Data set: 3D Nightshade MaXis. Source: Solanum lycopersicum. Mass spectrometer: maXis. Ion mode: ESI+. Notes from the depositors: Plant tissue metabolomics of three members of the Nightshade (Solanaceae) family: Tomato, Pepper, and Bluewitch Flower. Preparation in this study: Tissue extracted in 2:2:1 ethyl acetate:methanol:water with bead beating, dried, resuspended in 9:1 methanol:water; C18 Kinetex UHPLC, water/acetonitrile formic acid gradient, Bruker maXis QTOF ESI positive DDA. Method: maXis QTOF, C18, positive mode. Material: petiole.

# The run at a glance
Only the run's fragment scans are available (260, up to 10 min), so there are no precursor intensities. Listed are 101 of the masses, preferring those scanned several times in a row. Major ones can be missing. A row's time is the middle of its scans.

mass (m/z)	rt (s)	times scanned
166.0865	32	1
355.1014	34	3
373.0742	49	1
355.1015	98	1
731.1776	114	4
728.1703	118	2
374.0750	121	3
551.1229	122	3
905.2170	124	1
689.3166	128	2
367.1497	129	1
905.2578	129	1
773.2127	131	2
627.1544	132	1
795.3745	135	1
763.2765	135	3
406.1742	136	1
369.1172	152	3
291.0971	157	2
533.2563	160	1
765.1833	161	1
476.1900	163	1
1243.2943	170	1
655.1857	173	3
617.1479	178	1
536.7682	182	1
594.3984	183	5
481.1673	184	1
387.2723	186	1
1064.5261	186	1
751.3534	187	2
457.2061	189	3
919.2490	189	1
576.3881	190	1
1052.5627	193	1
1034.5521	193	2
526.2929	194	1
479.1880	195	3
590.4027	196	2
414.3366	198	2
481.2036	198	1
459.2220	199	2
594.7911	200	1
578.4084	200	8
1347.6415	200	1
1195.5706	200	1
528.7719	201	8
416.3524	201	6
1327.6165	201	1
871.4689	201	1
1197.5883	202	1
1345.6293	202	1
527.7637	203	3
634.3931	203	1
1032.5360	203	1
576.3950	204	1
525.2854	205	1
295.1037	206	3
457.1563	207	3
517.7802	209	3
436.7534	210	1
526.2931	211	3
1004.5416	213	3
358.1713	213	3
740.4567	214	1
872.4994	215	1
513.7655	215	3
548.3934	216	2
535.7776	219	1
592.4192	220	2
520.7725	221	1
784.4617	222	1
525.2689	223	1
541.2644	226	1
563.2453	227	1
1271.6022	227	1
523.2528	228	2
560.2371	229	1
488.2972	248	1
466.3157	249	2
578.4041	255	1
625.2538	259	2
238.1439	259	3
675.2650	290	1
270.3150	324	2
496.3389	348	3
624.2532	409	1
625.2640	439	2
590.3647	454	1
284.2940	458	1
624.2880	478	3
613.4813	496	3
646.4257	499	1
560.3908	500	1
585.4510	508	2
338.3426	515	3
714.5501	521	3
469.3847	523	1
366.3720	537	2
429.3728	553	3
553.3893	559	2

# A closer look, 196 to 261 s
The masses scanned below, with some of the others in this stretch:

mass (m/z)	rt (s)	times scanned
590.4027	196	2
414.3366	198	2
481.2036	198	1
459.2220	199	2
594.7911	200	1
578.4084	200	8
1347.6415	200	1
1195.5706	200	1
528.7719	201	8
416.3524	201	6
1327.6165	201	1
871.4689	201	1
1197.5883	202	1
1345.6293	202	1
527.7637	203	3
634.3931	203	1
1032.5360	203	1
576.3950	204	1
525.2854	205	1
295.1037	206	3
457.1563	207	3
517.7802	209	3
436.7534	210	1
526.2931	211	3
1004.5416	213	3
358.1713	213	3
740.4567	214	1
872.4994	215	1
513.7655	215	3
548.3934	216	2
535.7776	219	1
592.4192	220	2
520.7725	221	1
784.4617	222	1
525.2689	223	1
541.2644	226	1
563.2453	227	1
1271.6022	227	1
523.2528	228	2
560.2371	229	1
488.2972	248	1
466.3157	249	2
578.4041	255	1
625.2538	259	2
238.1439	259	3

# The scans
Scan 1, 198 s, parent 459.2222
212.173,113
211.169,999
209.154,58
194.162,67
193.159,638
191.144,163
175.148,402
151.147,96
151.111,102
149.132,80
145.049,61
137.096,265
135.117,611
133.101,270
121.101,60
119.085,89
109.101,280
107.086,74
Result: Tentatively CC1=CC(=O)CC(C)(C)C1CCC(C)OC1OC(COC(=O)CC(=O)O)C(O)C(O)C1O or a related isomer (C22H34O10, [M+H]+). Estimated probability 0.67.
Peaks: 107.086: C8H11+; 109.101: C8H13+; 119.085: C9H11+; 121.101: C9H13+; 133.101: C10H13+; 135.117: C10H15+; 137.096: C9H13O+; 145.049: C6H9O4+; 149.132: C11H17+; 151.111: C10H15O+; 151.147: C11H19+; 175.148: C13H19+; 191.144: C13H19O+; 193.159: C13H21O+; 209.154: C13H21O2+; 211.169: C13H23O2+

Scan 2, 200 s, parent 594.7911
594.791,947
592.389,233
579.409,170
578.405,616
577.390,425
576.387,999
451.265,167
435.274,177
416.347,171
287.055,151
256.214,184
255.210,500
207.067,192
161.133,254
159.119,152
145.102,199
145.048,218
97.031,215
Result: Low-mass fragments fit 161.133 C12H17+, 145.102 C11H13+.

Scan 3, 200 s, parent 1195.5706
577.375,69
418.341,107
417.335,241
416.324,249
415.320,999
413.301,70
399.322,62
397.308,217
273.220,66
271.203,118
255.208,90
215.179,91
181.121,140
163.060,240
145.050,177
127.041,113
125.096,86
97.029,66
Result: Tentatively CC(CCC1(O)OC2CC3C4CC=C5CC(OC6OC(CO)C(OC7OC(CO)C(O)C(OC8OCC(O)C(O)C8O)C7OC7OC(CO)C(O)C(O)C7O)C(O)C6O)CCC5(C)C4CCC3(C)C2C1C)COC1OC(CO)C(O)C(O)C1O or a related isomer (C56H92O28, [M+H-H2O]+). Estimated probability 0.52. Class: Steroids and steroid derivatives.
Peaks: 97.029: C5H5O2+; 125.096: C8H13O+; 145.050: C6H9O4+; 163.060: C6H11O5+; 181.121: C11H17O2+; 215.179: C16H23+; 273.220: C19H29O+; 397.308: C27H41O2+; 415.320: C27H43O3+; 417.335: C27H45O3+

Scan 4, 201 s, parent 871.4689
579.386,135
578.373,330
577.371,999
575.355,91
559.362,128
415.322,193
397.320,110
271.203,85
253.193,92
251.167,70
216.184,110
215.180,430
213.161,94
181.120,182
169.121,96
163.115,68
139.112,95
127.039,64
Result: C44H71O17+; most likely C44H70O17 as [M+H]+. No structure assigned. This scan alone may not settle the call. Estimated probability 0.72.
Structure candidates for C44H70O17 [M+H]+, most likely first: CC1=C(CCC(C)COC2OC(CO)C(O)C(O)C2O)OC2CC3C4CC=C5CC(OC6OC(CO)C(OC7OCC(O)C(O)C7O)C(O)C6O)CCC5(C)C4CCC3(C)C12 0.04; Capsicoside C3, CC1CCC2(OC1)OC1CC3C4CC=C5CC(OC6OC(CO)C(OC7OC(CO)C(O)C(OC8OCC(O)C(O)C8O)C7O)C(O)C6O)CCC5(C)C4CCC3(C)C1C2C 0.04; CC1CCC2(OC1)OC1CC3C4CC=C5CC(OC6OC(CO)C(OC7OC(COC8OCC(O)C(O)C8O)C(O)C(O)C7O)C(O)C6O)CCC5(C)C4CCC3(C)C1C2C (in silico) 0.03; something else 0.89
Peaks: 127.039: C6H7O3+; 139.112: C9H15O+; 169.121: C10H17O2+; 215.180: C16H23+; 415.322: C27H43O3+; 559.362: C33H51O7+; 575.355: C33H51O8+; 577.371: C33H53O8+; 579.386: C33H55O8+

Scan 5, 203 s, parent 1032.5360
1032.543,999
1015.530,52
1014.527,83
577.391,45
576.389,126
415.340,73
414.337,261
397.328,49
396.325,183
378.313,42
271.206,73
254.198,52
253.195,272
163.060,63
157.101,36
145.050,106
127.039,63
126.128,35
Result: [M+H]+ of C50H81NO21; probably Dehydrotomatine, CC1CCC2(NC1)OC1CC3C4CC=C5CC(OC6OC(CO)C(OC7OC(CO)C(O)C(OC8OCC(O)C(O)C8O)C7OC7OC(CO)C(O)C(O)C7O)C(O)C6O)CCC5(C)C4CCC3(C)C1C2C or a near isomer. Estimated probability 0.76.
Structure candidates for C50H81NO21 [M+H]+, most likely first: Dehydrotomatine, CC1CCC2(NC1)OC1CC3C4CC=C5CC(OC6OC(CO)C(OC7OC(CO)C(O)C(OC8OCC(O)C(O)C8O)C7OC7OC(CO)C(O)C(O)C7O)C(O)C6O)CCC5(C)C4CCC3(C)C1C2C 0.44; something else 0.56
Peaks: 126.128: C8H16N+; 127.039: C6H7O3+; 145.050: C6H9O4+; 157.101: C12H13+; 163.060: C6H11O5+; 253.195: C19H25+; 271.206: C19H27O+; 396.325: C27H42NO+; 414.337: C27H44NO2+; 576.389: C33H54NO7+; 1014.527: C50H80NO20+ loss of H2O; 1032.543: C50H82NO21+ (precursor)

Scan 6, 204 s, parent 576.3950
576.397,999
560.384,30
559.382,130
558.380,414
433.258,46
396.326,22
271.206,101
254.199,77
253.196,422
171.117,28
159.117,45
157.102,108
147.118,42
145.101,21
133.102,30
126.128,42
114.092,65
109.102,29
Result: Low-mass fragments fit 171.117 C13H15+, 159.117 C12H15+, 157.102 C12H13+, 147.118 C11H15+, 145.101 C11H13+, 133.102 C10H13+, 126.128 C8H16N+, 109.102 C8H13+.

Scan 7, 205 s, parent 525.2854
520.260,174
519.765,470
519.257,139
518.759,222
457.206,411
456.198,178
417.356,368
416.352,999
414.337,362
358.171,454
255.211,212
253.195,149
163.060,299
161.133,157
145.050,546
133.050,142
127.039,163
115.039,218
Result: Low-mass fragments fit 161.133 C12H17+, 115.039 C5H7O3+.

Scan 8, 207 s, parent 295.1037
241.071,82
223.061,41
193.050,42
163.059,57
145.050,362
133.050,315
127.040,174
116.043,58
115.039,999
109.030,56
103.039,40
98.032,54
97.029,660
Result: C11H19O9+; most likely C11H18O9 as [M+H]+. No structure assigned. Estimated probability 0.82.
Structure candidates for C11H20O10 [M+H-H2O]+, most likely first: Vicianose, OC1COC(OCC2OC(O)C(O)C(O)C2O)C(O)C1O 0.12; something else 0.88
Peaks: 97.029: C5H5O2+; 103.039: C4H7O3+; 109.030: C6H5O2+; 115.039: C5H7O3+; 127.040: C6H7O3+; 133.050: C5H9O4+; 145.050: C6H9O4+; 163.059: C6H11O5+; 193.050: C10H9O4+; 223.061: C11H11O5+; 241.071: C11H13O6+ loss of 3 H2O

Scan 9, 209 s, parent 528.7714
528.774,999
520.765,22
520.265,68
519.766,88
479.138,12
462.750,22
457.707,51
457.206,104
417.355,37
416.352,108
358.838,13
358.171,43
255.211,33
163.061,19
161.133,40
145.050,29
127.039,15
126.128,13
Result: Low-mass fragments fit 161.133 C12H17+, 126.128 C8H16N+.

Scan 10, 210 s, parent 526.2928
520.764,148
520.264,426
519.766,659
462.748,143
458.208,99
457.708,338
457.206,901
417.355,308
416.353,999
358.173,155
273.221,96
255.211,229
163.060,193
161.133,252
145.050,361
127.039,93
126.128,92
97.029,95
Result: Low-mass fragments fit 161.133 C12H17+, 126.128 C8H16N+.

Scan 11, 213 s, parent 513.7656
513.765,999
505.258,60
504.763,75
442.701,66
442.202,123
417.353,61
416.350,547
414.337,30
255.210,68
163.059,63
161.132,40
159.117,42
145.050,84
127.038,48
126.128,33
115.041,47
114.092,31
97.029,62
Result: Low-mass fragments fit 161.132 C12H17+, 159.117 C12H15+, 126.128 C8H16N+.

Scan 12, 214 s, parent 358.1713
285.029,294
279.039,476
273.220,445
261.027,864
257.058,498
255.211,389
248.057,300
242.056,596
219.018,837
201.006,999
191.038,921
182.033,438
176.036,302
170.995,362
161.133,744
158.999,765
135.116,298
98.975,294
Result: Low-mass fragments fit 161.133 C12H17+.

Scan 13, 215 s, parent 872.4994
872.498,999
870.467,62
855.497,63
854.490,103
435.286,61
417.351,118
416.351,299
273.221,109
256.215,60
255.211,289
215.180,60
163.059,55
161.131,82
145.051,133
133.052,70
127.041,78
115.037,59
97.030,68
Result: C44H74NO16+; most likely C44H73NO16 as [M+H]+. No structure assigned. Estimated probability 0.94. Class: Steroids and steroid derivatives.
Structure candidates for C44H73NO16 [M+H]+, most likely first: CC1CCC2(NC1)OC1CC3C4CCC5CC(OC6OC(CO)C(OC7OC(CO)C(O)C(O)C7OC7OCC(O)C(O)C7O)C(O)C6O)CCC5(C)C4CCC3(C)C1C2C 0.07; CC1CCC2(NC1)OC1CC3C4CCC5CC(OC6OC(CO)C(O)C(OC7OCC(O)C(O)C7O)C6OC6OC(CO)C(O)C(O)C6O)CCC5(C)C4CCC3(C)C1C2C (in silico) 0.03; something else 0.90
Peaks: 97.030: C5H5O2+; 145.051: C6H9O4+; 163.059: C6H11O5+; 215.180: C16H23+; 255.211: C19H27+; 273.221: C19H29O+; 416.351: C27H46NO2+; 417.351: C31H45+; 854.490: C44H72NO15+ loss of H2O; 872.498: C44H74NO16+ (precursor)

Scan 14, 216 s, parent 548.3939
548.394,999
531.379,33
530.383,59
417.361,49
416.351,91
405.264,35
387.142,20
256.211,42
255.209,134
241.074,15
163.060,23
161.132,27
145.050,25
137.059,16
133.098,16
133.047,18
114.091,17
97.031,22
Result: C32H54NO6+; most likely C32H53NO6 as [M+H]+. No structure assigned. Estimated probability 0.85. Class: Steroids and steroid derivatives.
Structure candidates for C32H53NO6 [M+H]+, most likely first: CC1CCC2(NC1)OC1CC3C4CCC5CC(OC6OCC(O)C(O)C6O)CCC5(C)C4CCC3(C)C1C2C (in silico) 0.17; something else 0.83
Peaks: 114.091: C6H12NO+; 137.059: C8H9O2+; 145.050: C6H9O4+; 161.132: C12H17+; 163.060: C6H11O5+; 255.209: C19H27+; 405.264: C24H37O5+; 416.351: C27H46NO2+; 530.383: C32H52NO5+ loss of H2O; 548.394: C32H54NO6+ (precursor)

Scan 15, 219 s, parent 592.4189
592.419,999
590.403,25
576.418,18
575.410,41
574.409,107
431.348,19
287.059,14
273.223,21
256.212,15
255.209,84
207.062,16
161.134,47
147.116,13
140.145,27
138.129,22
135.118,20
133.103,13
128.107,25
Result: C34H58NO7+; most likely C34H57NO7 as [M+H]+. No structure assigned. Estimated probability 0.90. Class: Steroids and steroid derivatives.
Structure candidates for C34H57NO7 [M+H]+, most likely first: CC1CCC2(OC3CC4C5CCC6CC(OC7OC(CO)C(O)C(O)C7O)CCC6(C)C5CCC4(C)C3C2C)N(C)C1 (in silico) 0.18; something else 0.82
Peaks: 128.107: C7H14NO+; 135.118: C10H15+; 138.129: C9H16N+; 140.145: C9H18N+; 147.116: C11H15+; 161.134: C12H17+; 255.209: C19H27+; 273.223: C19H29O+; 574.409: C34H56NO6+ loss of H2O; 592.419: C34H58NO7+ (precursor)

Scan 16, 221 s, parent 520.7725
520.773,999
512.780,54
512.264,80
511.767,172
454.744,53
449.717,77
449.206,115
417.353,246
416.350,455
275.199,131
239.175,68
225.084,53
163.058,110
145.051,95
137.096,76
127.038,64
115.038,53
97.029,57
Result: Low-mass fragments fit 97.029 C5H5O2+.

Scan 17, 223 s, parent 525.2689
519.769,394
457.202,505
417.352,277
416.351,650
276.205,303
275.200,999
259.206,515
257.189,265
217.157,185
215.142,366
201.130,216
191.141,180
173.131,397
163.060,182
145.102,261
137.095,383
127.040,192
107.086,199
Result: Low-mass fragments fit 145.102 C11H13+, 107.086 C8H11+.

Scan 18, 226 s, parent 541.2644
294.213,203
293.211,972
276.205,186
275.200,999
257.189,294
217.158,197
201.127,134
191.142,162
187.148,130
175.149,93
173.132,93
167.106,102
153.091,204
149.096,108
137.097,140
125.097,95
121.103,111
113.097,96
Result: C27H41O11+; most likely C27H40O11 as [M+H]+. No structure assigned. Estimated probability 0.78.
Peaks: 113.097: C7H13O+; 125.097: C8H13O+; 137.097: C9H13O+; 149.096: C10H13O+; 153.091: C9H13O2+; 167.106: C10H15O2+; 173.132: C13H17+; 175.149: C13H19+; 187.148: C14H19+; 191.142: C13H19O+; 201.127: C14H17O+; 217.158: C15H21O+; 257.189: C18H25O+; 275.200: C18H27O2+; 293.211: C18H29O3+

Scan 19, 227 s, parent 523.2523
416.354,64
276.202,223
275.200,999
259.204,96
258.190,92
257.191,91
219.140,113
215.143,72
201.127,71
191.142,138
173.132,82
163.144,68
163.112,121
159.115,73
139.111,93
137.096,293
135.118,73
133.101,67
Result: Appears at about the same time as scan 18, and together they fit one molecule, C27H40O11, as [M+H]+ there and [M+H-H2O]+ here. The ion is then C27H39O10+.
Structure candidates for C27H38O10 [M+H]+, most likely first: CC(C=CC1=C(C)C(=O)CCC1(C)C)=CC=CC(C)OC1OC(COC(=O)CC(=O)O)C(O)C(O)C1O (in silico) 0.12; something else 0.88
Peaks: 133.101: C10H13+; 135.118: C10H15+; 137.096: C9H13O+; 139.111: C9H15O+; 163.112: C11H15O+; 173.132: C13H17+; 191.142: C13H19O+; 201.127: C14H17O+; 215.143: C15H19O+; 219.140: C14H19O2+; 257.191: C18H25O+; 275.200: C18H27O2+

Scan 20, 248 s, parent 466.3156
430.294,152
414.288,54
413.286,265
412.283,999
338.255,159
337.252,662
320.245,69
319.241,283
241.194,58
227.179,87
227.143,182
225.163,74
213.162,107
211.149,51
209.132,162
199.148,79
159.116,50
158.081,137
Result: glycocholic acid, C26H43NO6, [M+H]+, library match (level 2). SMILES CC(CCC(=O)NCC(=O)O)C1CCC2C3C(O)CC4CC(O)CCC4(C)C3CC(O)C12C. Class: Steroids and steroid derivatives.
Peaks: 158.081: C7H12NO3+ (*C(C)CCC(=O)NCC(=O)O); 159.116: C12H15+; 199.148: C15H19+; 209.132: C16H17+; 211.149: C16H19+; 225.163: C17H21+; 227.143: C16H19O+; 227.179: C17H23+; 241.194: C18H25+; 319.241: C24H31+; 337.252: C24H33O+; 430.294: C26H40NO4+ loss of 2 H2O

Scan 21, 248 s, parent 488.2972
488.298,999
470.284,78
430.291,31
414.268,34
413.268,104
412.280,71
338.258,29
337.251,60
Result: Appears at about the same time as scan 20, and the two masses fit one molecule, C26H43NO6, as [M+H]+ there and [M+Na]+ here. [M+Na]+ of C26H43NO6; best candidate, uncertain: glycocholic acid, CC(CCC(=O)NCC(=O)O)C1CCC2C3C(O)CC4CC(O)CCC4(C)C3CC(O)C12C. Estimated probability 0.58.
Structure candidates for C26H43NO6 [M+Na]+, most likely first: glycocholic acid, CC(CCC(=O)NCC(=O)O)C1CCC2C3C(O)CC4CC(O)CCC4(C)C3CC(O)C12C 0.58; CC(CCC(=O)NCC(=O)O)C1CCC2C3CC(O)C4CC(O)CCC4(C)C3CC(O)C12C 0.04; something else 0.38
Peaks: 414.268: C25H36NO4+; 430.291: C24H41NNaO4+ loss of C2H2O2; 488.298: C26H43NNaO6+ (precursor)

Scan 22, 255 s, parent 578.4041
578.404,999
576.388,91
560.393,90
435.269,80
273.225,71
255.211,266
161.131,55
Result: Tentatively CC1CCC2(NC1)OC1CC3C4CCC5CC(OC6OC(CO)C(O)C(O)C6O)CCC5(C)C4CCC3(C)C1C2C or a related isomer (C33H55NO7, [M+H]+). Estimated probability 0.52.
Structure candidates for C33H55NO7 [M+H]+, most likely first: CC1CCC2(NC1)OC1CC3C4CCC5CC(OC6OC(CO)C(O)C(O)C6O)CCC5(C)C4CCC3(C)C1C2C 0.36; Capsicastrine, CC1CCC(C(C)C2C(O)CC3C4CC=C5CC(OC6OC(CO)C(O)C(O)C6O)CCC5(C)C4CCC32C)NC1 0.06; something else 0.58
Peaks: 255.211: C19H27+; 560.393: C33H54NO6+ loss of H2O; 578.404: C33H56NO7+ (precursor)

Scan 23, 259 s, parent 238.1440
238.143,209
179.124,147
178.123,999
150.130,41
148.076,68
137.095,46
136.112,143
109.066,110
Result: C13H20NO3+; most likely C13H19NO3 as [M+H]+. No structure assigned. Estimated probability 0.86.
Peaks: 109.066: C7H9O+; 136.112: C9H14N+; 137.095: C9H13O+; 148.076: C9H10NO+ loss of C4H10O2; 178.123: C11H16NO+ loss of C2H4O2; 238.143: C13H20NO3+ (precursor)

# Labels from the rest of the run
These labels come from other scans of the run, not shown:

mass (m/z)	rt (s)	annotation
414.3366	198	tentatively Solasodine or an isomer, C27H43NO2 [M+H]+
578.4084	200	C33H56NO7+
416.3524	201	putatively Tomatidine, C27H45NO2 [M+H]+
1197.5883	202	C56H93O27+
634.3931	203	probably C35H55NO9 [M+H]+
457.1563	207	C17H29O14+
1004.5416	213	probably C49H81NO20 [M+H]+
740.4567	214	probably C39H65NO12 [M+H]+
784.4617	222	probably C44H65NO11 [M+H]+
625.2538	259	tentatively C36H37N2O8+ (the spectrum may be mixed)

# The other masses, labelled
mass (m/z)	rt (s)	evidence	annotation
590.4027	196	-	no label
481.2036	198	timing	probably [M+Na]+ of the molecule that gives 459.2220 (C22H34O10)
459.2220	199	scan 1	tentatively CC1=CC(=O)CC(C)(C)C1CCC(C)OC1OC(COC(=O)CC(=O)O)C(O)C(O)C1O or an isomer, C22H34O10 [M+H]+
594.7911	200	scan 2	no label
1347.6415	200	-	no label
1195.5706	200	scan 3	tentatively CC(CCC1(O)OC2CC3C4CC=C5CC(OC6OC(CO)C(OC7OC(CO)C(O)C(OC8OCC(O)C(O)C8O)C7OC7OC(CO)C(O)C(O)C7O)C(O)C6O)CCC5(C)C4CCC3(C)C2C1C)COC1OC(CO)C(O)C(O)C1O or an isomer, C56H92O28 [M+H-H2O]+
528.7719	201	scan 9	no label
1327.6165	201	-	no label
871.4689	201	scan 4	probably C44H70O17 [M+H]+
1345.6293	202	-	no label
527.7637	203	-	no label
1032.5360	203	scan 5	likely Dehydrotomatine or an isomer, C50H81NO21 [M+H]+
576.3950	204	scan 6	no label
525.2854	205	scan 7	no label
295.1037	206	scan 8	probably C11H18O9 [M+H]+
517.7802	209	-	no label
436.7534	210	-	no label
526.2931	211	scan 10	no label
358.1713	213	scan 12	no label
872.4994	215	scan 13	probably C44H73NO16 [M+H]+
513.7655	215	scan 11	no label
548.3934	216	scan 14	probably C32H53NO6 [M+H]+
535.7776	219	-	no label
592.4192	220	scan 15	probably C34H57NO7 [M+H]+
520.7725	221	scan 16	no label
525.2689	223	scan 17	no label
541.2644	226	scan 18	probably C27H40O11 [M+H]+
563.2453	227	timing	probably [M+Na]+ of the molecule that gives 541.2644 (C27H40O11)
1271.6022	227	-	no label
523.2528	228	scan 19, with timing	probably [M+H-H2O]+ of the molecule that gives 541.2644 (C27H40O11)
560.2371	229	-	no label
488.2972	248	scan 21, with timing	probably [M+Na]+ of the molecule that gives 466.3157 (putatively glycocholic acid)
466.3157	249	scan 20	putatively glycocholic acid, C26H43NO6 [M+H]+
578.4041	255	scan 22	tentatively CC1CCC2(NC1)OC1CC3C4CCC5CC(OC6OC(CO)C(O)C(O)C6O)CCC5(C)C4CCC3(C)C1C2C or an isomer, C33H55NO7 [M+H]+
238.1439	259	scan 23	probably C13H19NO3 [M+H]+

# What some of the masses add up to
- At 199 s, 2 masses probably come from one molecule, tentatively CC1=CC(=O)CC(C)(C)C1CCC(C)OC1OC(COC(=O)CC(=O)O)C(O)C(O)C1O or an isomer (C22H34O10): 459.2220 [M+H]+ and 481.2036 [M+Na]+.
- At 226 s, 3 masses probably come from one molecule, C27H40O11: 541.2644 [M+H]+, 563.2453 [M+Na]+ and 523.2528 [M+H-H2O]+.
- At 249 s, 2 masses probably come from one molecule, putatively glycocholic acid (C26H43NO6): 466.3157 [M+H]+ and 488.2972 [M+Na]+.